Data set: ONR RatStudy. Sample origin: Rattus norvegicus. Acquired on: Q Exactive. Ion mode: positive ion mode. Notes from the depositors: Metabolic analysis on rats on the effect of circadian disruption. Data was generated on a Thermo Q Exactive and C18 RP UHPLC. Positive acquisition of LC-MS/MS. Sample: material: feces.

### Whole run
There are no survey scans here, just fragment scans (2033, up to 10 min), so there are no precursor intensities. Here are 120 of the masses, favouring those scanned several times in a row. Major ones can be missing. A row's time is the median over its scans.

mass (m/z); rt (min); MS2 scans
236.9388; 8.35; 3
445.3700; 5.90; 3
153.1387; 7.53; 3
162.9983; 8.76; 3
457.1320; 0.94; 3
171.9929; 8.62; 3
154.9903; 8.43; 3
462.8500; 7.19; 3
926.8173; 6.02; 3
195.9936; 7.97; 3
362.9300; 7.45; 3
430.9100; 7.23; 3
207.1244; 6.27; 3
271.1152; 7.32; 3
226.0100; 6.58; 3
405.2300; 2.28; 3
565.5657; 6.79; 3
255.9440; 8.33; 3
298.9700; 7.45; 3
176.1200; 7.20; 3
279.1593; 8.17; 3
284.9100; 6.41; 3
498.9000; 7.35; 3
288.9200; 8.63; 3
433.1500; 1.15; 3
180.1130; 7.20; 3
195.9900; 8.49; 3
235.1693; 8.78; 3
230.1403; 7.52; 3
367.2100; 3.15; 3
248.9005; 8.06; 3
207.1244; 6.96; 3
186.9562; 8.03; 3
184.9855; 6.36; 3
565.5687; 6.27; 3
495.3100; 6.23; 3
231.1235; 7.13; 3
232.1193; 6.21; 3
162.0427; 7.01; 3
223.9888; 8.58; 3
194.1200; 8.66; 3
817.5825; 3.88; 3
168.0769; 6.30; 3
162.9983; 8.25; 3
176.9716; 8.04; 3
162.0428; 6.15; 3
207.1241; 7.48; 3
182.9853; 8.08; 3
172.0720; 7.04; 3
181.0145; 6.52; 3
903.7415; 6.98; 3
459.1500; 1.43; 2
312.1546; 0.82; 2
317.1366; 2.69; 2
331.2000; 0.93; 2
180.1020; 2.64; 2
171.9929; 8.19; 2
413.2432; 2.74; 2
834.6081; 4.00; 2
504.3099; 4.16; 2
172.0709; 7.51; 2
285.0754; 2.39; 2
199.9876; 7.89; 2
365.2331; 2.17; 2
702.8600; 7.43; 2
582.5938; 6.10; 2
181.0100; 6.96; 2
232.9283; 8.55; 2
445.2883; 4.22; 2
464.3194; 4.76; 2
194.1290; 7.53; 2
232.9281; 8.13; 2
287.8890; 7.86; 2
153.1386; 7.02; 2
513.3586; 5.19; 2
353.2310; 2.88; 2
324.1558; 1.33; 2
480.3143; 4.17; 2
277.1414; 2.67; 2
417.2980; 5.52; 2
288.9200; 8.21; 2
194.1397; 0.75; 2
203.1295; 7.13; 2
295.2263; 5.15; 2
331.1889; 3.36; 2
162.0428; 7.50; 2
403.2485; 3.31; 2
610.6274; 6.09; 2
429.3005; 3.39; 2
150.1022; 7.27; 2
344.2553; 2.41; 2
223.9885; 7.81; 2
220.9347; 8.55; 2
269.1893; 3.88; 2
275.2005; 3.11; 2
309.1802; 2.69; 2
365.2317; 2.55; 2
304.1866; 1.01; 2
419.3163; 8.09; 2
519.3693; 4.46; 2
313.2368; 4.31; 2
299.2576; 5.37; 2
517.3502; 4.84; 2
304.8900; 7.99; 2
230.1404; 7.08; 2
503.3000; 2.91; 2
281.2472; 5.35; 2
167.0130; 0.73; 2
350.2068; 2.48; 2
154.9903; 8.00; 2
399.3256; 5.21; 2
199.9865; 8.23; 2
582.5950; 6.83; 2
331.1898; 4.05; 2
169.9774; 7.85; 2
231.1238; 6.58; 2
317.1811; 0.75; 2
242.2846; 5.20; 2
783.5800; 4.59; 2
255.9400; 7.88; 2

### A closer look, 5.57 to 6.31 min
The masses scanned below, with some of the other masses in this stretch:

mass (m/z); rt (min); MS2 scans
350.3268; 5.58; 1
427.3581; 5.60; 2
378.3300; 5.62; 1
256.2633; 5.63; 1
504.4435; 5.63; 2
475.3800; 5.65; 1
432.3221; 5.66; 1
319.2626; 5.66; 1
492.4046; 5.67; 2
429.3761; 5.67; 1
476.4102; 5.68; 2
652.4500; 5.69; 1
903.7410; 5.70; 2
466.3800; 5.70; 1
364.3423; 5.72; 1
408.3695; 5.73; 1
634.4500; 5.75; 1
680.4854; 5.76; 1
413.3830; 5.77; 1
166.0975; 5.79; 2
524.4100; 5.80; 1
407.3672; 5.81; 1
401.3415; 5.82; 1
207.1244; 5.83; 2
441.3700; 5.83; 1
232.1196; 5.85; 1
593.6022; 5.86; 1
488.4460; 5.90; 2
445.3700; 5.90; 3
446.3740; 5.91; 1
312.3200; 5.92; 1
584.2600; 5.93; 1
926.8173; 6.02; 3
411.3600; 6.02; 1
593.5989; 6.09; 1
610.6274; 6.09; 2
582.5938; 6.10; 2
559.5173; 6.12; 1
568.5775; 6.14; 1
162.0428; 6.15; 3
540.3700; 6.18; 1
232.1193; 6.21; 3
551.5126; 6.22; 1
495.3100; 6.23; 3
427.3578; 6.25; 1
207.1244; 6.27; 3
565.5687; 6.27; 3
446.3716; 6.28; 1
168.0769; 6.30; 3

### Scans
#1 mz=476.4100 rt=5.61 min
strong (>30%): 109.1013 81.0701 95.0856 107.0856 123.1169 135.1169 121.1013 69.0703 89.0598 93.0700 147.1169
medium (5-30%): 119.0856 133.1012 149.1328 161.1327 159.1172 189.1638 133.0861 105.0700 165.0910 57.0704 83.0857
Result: Likely formula C30H50O3 ([M+NH4]+, ion C30H54NO3+). Likely class: Prenol lipids.
Fragment ions:
189.1638 C14H21+
165.0910 C10H13O2+
161.1327 C12H17+
159.1172 C12H15+
149.1328 C11H17+
147.1169 C11H15+
135.1169 C10H15+
133.1012 C10H13+
123.1169 C9H15+
121.1013 C9H13+
119.0856 C9H11+
109.1013 C8H13+
107.0856 C8H11+
105.0700 C8H9+
95.0856 C7H11+
93.0700 C7H9+
83.0857 C6H11+
81.0701 C6H9+
69.0703 C5H9+
57.0704 C4H9+

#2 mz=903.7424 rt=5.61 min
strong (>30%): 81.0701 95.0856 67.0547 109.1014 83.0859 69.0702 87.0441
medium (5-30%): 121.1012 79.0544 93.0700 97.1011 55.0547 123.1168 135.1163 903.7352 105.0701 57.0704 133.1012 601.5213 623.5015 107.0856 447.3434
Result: Likely formula C57H100O6 ([M+Na]+, ion C57H100NaO6+). Likely class: Glycerolipids.
Fragment ions:
903.7352 C57H100NaO6+ (precursor)
601.5213 C39H69O4+
447.3434 C26H48NaO4+
135.1163 C10H15+
133.1012 C10H13+
123.1168 C9H15+
121.1012 C9H13+
109.1014 C8H13+
107.0856 C8H11+
105.0701 C8H9+
97.1011 C7H13+
95.0856 C7H11+
93.0700 C7H9+
87.0441 C4H7O2+
83.0859 C6H11+
81.0701 C6H9+
79.0544 C6H7+
69.0702 C5H9+
67.0547 C5H7+
57.0704 C4H9+
55.0547 C4H7+

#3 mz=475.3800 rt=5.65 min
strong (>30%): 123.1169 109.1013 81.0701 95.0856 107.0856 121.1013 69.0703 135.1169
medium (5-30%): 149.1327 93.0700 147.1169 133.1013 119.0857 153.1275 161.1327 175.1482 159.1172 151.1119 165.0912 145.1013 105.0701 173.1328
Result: Composition C30H51O4+; not identified further. Likely class: Prenol lipids.
Fragment ions:
175.1482 C13H19+
173.1328 C13H17+
165.0912 C10H13O2+
161.1327 C12H17+
159.1172 C12H15+
153.1275 C10H17O+
151.1119 C10H15O+
149.1327 C11H17+
147.1169 C11H15+
145.1013 C11H13+
135.1169 C10H15+
133.1013 C10H13+
123.1169 C9H15+
121.1013 C9H13+
119.0857 C9H11+
109.1013 C8H13+
107.0856 C8H11+
105.0701 C8H9+
95.0856 C7H11+
93.0700 C7H9+
81.0701 C6H9+
69.0703 C5H9+

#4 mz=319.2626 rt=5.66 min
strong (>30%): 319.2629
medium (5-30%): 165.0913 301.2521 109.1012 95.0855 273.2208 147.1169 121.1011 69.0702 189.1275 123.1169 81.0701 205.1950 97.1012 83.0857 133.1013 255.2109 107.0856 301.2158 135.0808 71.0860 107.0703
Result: Composition C21H35O2+; not identified further.
Fragment ions:
319.2629 C21H35O2+ (precursor)
301.2521 C21H33O+ loss of H2O
273.2208 C19H29O+ loss of C2H6O
255.2109 C19H27+
205.1950 C15H25+ loss of C6H10O2
189.1275 C13H17O+ loss of C8H18O
165.0913 C10H13O2+ loss of C11H22
147.1169 C11H15+ loss of C10H20O2
135.0808 C9H11O+ loss of C12H24O
133.1013 C10H13+ loss of C11H22O2
123.1169 C9H15+ loss of C12H20O2
121.1011 C9H13+ loss of C12H22O2
109.1012 C8H13+
107.0856 C8H11+
97.1012 C7H13+
95.0855 C7H11+
83.0857 C6H11+
81.0701 C6H9+
71.0860 C5H11+
69.0702 C5H9+

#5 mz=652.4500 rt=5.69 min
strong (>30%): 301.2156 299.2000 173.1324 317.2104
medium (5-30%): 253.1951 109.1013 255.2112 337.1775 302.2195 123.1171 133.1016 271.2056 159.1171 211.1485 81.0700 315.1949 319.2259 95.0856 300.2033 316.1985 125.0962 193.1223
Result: Small ions: 173.1324 C13H17+, 159.1171 C12H15+, 133.1016 C10H13+, 123.1171 C9H15+, 109.1013 C8H13+, 95.0856 C7H11+, 81.0700 C6H9+. No confident formula. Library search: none.

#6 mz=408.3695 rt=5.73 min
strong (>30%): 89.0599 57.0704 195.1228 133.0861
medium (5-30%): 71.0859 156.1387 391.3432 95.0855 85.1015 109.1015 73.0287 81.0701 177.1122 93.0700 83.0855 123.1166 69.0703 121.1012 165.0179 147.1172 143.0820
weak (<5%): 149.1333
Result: Composition C22H50NO5+; not identified further. Likely class: Organooxygen compounds.
Fragment ions:
391.3432 C22H47O5+ loss of NH3
195.1228 C8H19O5+
156.1387 C9H18NO+
149.1333 C11H17+
147.1172 C11H15+
123.1166 C9H15+
121.1012 C9H13+
109.1015 C8H13+
95.0855 C7H11+
93.0700 C7H9+
85.1015 C6H13+
83.0855 C6H11+
81.0701 C6H9+
73.0287 C3H5O2+
71.0859 C5H11+
69.0703 C5H9+
57.0704 C4H9+

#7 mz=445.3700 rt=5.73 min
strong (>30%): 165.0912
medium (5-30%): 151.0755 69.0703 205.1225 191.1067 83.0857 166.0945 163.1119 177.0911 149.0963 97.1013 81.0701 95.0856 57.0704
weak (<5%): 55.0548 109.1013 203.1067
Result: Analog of alpha-Tocopherol (Cc1c(C)c2c(c(C)c1O)CCC(C)(CCCC(C)CCCC(C)CCCC(C)C)O2); mass difference +13.9793, +O -H2. Likely C29H48O3, observed as [M+H]+. The formula is firmer than the structure.
Fragment ions:
205.1225 C13H17O2+
191.1067 C12H15O2+
177.0911 C11H13O2+
165.0912 C10H13O2+
163.1119 C11H15O+
151.0755 C9H11O2+
149.0963 C10H13O+
109.1013 C8H13+
97.1013 C7H13+
95.0856 C7H11+
83.0857 C6H11+
81.0701 C6H9+
69.0703 C5H9+
57.0704 C4H9+
55.0548 C4H7+

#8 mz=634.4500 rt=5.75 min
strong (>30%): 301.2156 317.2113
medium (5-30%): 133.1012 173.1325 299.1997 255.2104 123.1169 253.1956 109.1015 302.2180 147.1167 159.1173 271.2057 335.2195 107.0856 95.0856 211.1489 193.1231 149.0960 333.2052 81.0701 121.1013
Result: Small ions: 173.1325 C13H17+, 159.1173 C12H15+, 147.1167 C11H15+, 133.1012 C10H13+, 123.1169 C9H15+, 121.1013 C9H13+, 109.1015 C8H13+, 107.0856 C8H11+, 95.0856 C7H11+, 81.0701 C6H9+. Candidate ion formulas, none certain: C33H64NO10+, score 0.14; C40H60NO5+, score 0.08. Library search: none.

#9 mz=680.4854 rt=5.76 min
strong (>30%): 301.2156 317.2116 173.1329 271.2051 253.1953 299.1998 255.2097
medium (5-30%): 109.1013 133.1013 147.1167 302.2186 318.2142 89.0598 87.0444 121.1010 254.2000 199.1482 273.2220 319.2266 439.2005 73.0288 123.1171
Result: Best ion formula, uncertain: C42H66NO6+.
Fragment ions:
319.2266 C20H31O3+
317.2116 C20H29O3+
301.2156 C20H29O2+
299.1998 C20H27O2+
273.2220 C19H29O+
271.2051 C19H27O+
255.2097 C19H27+
253.1953 C19H25+
199.1482 C15H19+
173.1329 C13H17+
147.1167 C11H15+
133.1013 C10H13+
123.1171 C9H15+
121.1010 C9H13+
109.1013 C8H13+
87.0444 C4H7O2+
73.0288 C3H5O2+

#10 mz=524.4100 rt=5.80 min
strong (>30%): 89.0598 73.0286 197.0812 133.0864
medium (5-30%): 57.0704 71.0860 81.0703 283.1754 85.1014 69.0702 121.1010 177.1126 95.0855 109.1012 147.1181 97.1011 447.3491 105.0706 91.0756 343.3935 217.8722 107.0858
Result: Small ions: 133.0864 C6H13O3+, 121.1010 C9H13+, 109.1012 C8H13+, 107.0858 C8H11+, 105.0706 C8H9+, 97.1011 C7H13+, 95.0855 C7H11+, 91.0756 C4H11O2+, 89.0598 C4H9O2+, 85.1014 C6H13+, 81.0703 C6H9+, 73.0286 C3H5O2+, 71.0860 C5H11+, 69.0702 C5H9+, 57.0704 C4H9+. Candidate ion formulas, none certain: C27H59NO6P+, score 0.14. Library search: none.

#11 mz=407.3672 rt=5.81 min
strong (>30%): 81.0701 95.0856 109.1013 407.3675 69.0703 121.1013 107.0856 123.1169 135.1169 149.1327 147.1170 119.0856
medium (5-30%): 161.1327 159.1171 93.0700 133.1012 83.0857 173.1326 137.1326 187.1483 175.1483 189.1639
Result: Composition C30H47+; not identified further.
Fragment ions:
407.3675 C30H47+ (precursor)
189.1639 C14H21+
187.1483 C14H19+
175.1483 C13H19+
173.1326 C13H17+
161.1327 C12H17+
159.1171 C12H15+
149.1327 C11H17+
147.1170 C11H15+
137.1326 C10H17+
135.1169 C10H15+
133.1012 C10H13+
123.1169 C9H15+
121.1013 C9H13+
119.0856 C9H11+
109.1013 C8H13+
107.0856 C8H11+
95.0856 C7H11+
93.0700 C7H9+
83.0857 C6H11+
81.0701 C6H9+
69.0703 C5H9+

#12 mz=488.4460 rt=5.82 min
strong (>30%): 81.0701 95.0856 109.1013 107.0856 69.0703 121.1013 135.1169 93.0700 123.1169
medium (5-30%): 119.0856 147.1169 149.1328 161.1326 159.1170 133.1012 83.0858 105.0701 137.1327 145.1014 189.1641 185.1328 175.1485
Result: Likely formula C32H54O2 ([M+NH4]+, ion C32H58NO2+).
Fragment ions:
189.1641 C14H21+
185.1328 C14H17+
175.1485 C13H19+
161.1326 C12H17+
159.1170 C12H15+
149.1328 C11H17+
147.1169 C11H15+
145.1014 C11H13+
137.1327 C10H17+
135.1169 C10H15+
133.1012 C10H13+
123.1169 C9H15+
121.1013 C9H13+
119.0856 C9H11+
109.1013 C8H13+
107.0856 C8H11+
105.0701 C8H9+
95.0856 C7H11+
93.0700 C7H9+
83.0858 C6H11+
81.0701 C6H9+
69.0703 C5H9+

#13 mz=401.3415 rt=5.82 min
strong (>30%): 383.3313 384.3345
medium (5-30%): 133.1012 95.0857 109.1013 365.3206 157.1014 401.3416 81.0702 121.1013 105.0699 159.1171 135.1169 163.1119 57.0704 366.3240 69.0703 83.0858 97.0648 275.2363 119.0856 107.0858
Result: Likely formula C27H44O2 ([M+H]+, ion C27H45O2+). Likely class: Steroids and steroid derivatives.
Structure candidates for C27H44O2 [M+H]+, most likely first:
cholesta-5,7-dien-3beta,25-diol, CC(CCCC(C)(C)O)C1CCC2C3=CC=C4CC(O)CCC4(C)C3CCC21C 5%
alfacalcidol, C=C1C(=CC=C2CCCC3(C)C2CCC3C(C)CCCC(C)C)CC(O)CC1O 4%
CC(C)CCCC(C)C1CCC2C3=C(C(=O)CC21C)C1(C)CCC(O)CC1CC3 4%
something else 87%
Fragment ions:
401.3416 C27H45O2+ (precursor)
383.3313 C27H43O+ loss of H2O
365.3206 C27H41+ loss of 2 H2O
275.2363 C19H31O+ loss of C8H14O
163.1119 C11H15O+
159.1171 C12H15+
157.1014 C12H13+
135.1169 C10H15+
133.1012 C10H13+
121.1013 C9H13+
119.0856 C9H11+
109.1013 C8H13+
107.0858 C8H11+
105.0699 C8H9+
97.0648 C6H9O+
95.0857 C7H11+
83.0858 C6H11+
81.0702 C6H9+
69.0703 C5H9+
57.0704 C4H9+

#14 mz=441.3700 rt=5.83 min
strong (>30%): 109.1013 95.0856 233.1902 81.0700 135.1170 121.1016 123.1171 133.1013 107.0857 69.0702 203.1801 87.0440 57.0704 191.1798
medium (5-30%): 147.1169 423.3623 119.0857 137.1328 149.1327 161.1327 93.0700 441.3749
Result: Composition C30H49O2+; not identified further. Likely class: Prenol lipids.
Fragment ions:
441.3749 C30H49O2+ (precursor)
423.3623 C30H47O+ loss of H2O
233.1902 C16H25O+
203.1801 C15H23+
191.1798 C14H23+
161.1327 C12H17+
149.1327 C11H17+
147.1169 C11H15+
137.1328 C10H17+
135.1170 C10H15+
133.1013 C10H13+
123.1171 C9H15+
121.1016 C9H13+
119.0857 C9H11+
109.1013 C8H13+
107.0857 C8H11+
95.0856 C7H11+
93.0700 C7H9+
87.0440 C4H7O2+
81.0700 C6H9+
69.0702 C5H9+
57.0704 C4H9+

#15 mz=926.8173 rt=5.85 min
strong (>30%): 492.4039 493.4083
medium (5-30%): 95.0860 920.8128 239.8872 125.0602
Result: Composition C59H108NO6+; not identified further. Likely class: Glycerolipids.
Fragment ions:
492.4039 C30H54NO4+
125.0602 C7H9O2+
95.0860 C7H11+

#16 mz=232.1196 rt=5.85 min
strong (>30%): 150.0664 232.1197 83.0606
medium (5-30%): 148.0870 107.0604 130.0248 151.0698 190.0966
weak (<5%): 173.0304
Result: Likely formula C11H13N5O ([M+H]+, ion C11H14N5O+).
Fragment ions:
232.1197 C11H14N5O+ (precursor)
190.0966 C10H12N3O+ loss of CH2N2
150.0664 C7H8N3O+ loss of C4H6N2
148.0870 C8H10N3+ loss of C3H4N2O
107.0604 C6H7N2+ loss of C5H7N3O
83.0606 C4H7N2+ loss of C7H7N3O

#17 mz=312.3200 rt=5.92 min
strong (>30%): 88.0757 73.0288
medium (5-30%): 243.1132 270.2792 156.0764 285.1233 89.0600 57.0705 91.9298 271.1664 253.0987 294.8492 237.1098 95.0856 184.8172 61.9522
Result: Small ions: 95.0856 C7H11+, 89.0600 C4H9O2+, 88.0757 C4H10NO+, 73.0288 C3H5O2+, 57.0705 C4H9+. No confident formula. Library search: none.

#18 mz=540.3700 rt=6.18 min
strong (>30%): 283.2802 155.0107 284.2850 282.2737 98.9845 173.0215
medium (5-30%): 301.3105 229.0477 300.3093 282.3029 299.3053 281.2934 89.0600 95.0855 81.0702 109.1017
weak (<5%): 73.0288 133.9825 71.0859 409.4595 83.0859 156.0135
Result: Small ions: 109.1017 C8H13+, 95.0855 C7H11+, 89.0600 C4H9O2+, 81.0702 C6H9+. No confident formula. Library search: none.

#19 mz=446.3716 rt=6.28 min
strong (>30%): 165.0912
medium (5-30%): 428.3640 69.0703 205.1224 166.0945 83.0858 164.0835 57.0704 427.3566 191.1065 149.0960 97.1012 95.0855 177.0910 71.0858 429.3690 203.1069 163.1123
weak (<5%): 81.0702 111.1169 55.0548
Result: Best ion formula, uncertain: C29H49O3+. What was isolated is the M+1 isotope of that ion.

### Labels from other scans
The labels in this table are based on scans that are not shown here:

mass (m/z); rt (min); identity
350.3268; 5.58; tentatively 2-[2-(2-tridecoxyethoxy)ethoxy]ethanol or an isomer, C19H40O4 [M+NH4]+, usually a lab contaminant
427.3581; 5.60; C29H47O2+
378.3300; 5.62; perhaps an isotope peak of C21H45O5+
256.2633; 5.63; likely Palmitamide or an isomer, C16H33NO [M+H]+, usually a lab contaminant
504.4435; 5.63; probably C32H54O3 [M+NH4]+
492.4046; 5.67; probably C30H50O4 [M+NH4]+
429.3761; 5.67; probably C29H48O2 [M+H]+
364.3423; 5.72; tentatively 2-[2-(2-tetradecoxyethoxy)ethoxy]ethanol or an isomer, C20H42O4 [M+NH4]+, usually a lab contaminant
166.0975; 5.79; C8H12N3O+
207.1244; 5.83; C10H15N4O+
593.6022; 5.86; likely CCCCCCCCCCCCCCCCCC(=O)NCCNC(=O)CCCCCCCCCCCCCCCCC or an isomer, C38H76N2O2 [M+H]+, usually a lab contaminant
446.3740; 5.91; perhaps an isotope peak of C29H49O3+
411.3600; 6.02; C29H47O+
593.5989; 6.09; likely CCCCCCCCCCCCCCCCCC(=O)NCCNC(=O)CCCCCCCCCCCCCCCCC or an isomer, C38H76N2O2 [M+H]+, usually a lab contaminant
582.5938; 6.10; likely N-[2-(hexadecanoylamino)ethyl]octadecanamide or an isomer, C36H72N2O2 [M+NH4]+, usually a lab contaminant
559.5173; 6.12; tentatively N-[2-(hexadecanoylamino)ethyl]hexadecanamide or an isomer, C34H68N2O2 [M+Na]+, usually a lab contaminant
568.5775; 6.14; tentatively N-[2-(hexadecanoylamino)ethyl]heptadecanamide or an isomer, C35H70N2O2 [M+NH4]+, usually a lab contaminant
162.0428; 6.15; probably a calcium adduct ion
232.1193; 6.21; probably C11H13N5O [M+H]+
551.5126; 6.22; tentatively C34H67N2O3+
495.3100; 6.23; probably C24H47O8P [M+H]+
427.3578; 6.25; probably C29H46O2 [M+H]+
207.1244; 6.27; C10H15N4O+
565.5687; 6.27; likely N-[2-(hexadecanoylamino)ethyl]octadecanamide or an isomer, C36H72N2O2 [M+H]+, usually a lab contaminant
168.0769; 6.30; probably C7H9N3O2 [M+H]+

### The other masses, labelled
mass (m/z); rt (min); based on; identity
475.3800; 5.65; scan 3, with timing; probably [M+H]+ of the molecule that gives 492.4046 (C30H50O4)
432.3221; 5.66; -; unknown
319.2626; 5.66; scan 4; C21H35O2+
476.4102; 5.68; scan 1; probably C30H50O3 [M+NH4]+
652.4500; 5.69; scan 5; unknown
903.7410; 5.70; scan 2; probably C57H100O6 [M+Na]+
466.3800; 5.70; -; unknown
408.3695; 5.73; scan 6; C22H50NO5+
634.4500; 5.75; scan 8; unknown
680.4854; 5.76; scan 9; tentatively C42H66NO6+
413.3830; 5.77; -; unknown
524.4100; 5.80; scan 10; unknown
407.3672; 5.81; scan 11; C30H47+
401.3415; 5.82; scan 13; probably C27H44O2 [M+H]+
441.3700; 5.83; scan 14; C30H49O2+
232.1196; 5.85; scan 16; probably C11H13N5O [M+H]+
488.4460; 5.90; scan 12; probably C32H54O2 [M+NH4]+
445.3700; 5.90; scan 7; probably C29H48O3 [M+H]+
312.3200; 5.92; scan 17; unknown
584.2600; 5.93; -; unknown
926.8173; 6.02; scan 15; C59H108NO6+
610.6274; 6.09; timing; probably [M+NH4]+ of the molecule that gives 593.5989 (C38H76N2O2), usually a lab contaminant
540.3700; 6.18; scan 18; unknown
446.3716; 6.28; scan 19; perhaps an isotope peak of C29H49O3+

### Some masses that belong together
- At 5.67 min, 2 masses probably come from one molecule, C30H50O4: 492.4046 [M+NH4]+ and 475.3800 [M+H]+.
- At 6.09 min, 2 masses probably come from one molecule, likely CCCCCCCCCCCCCCCCCC(=O)NCCNC(=O)CCCCCCCCCCCCCCCCC or an isomer (C38H76N2O2), usually a lab contaminant: 593.5989 [M+H]+ and 610.6274 [M+NH4]+.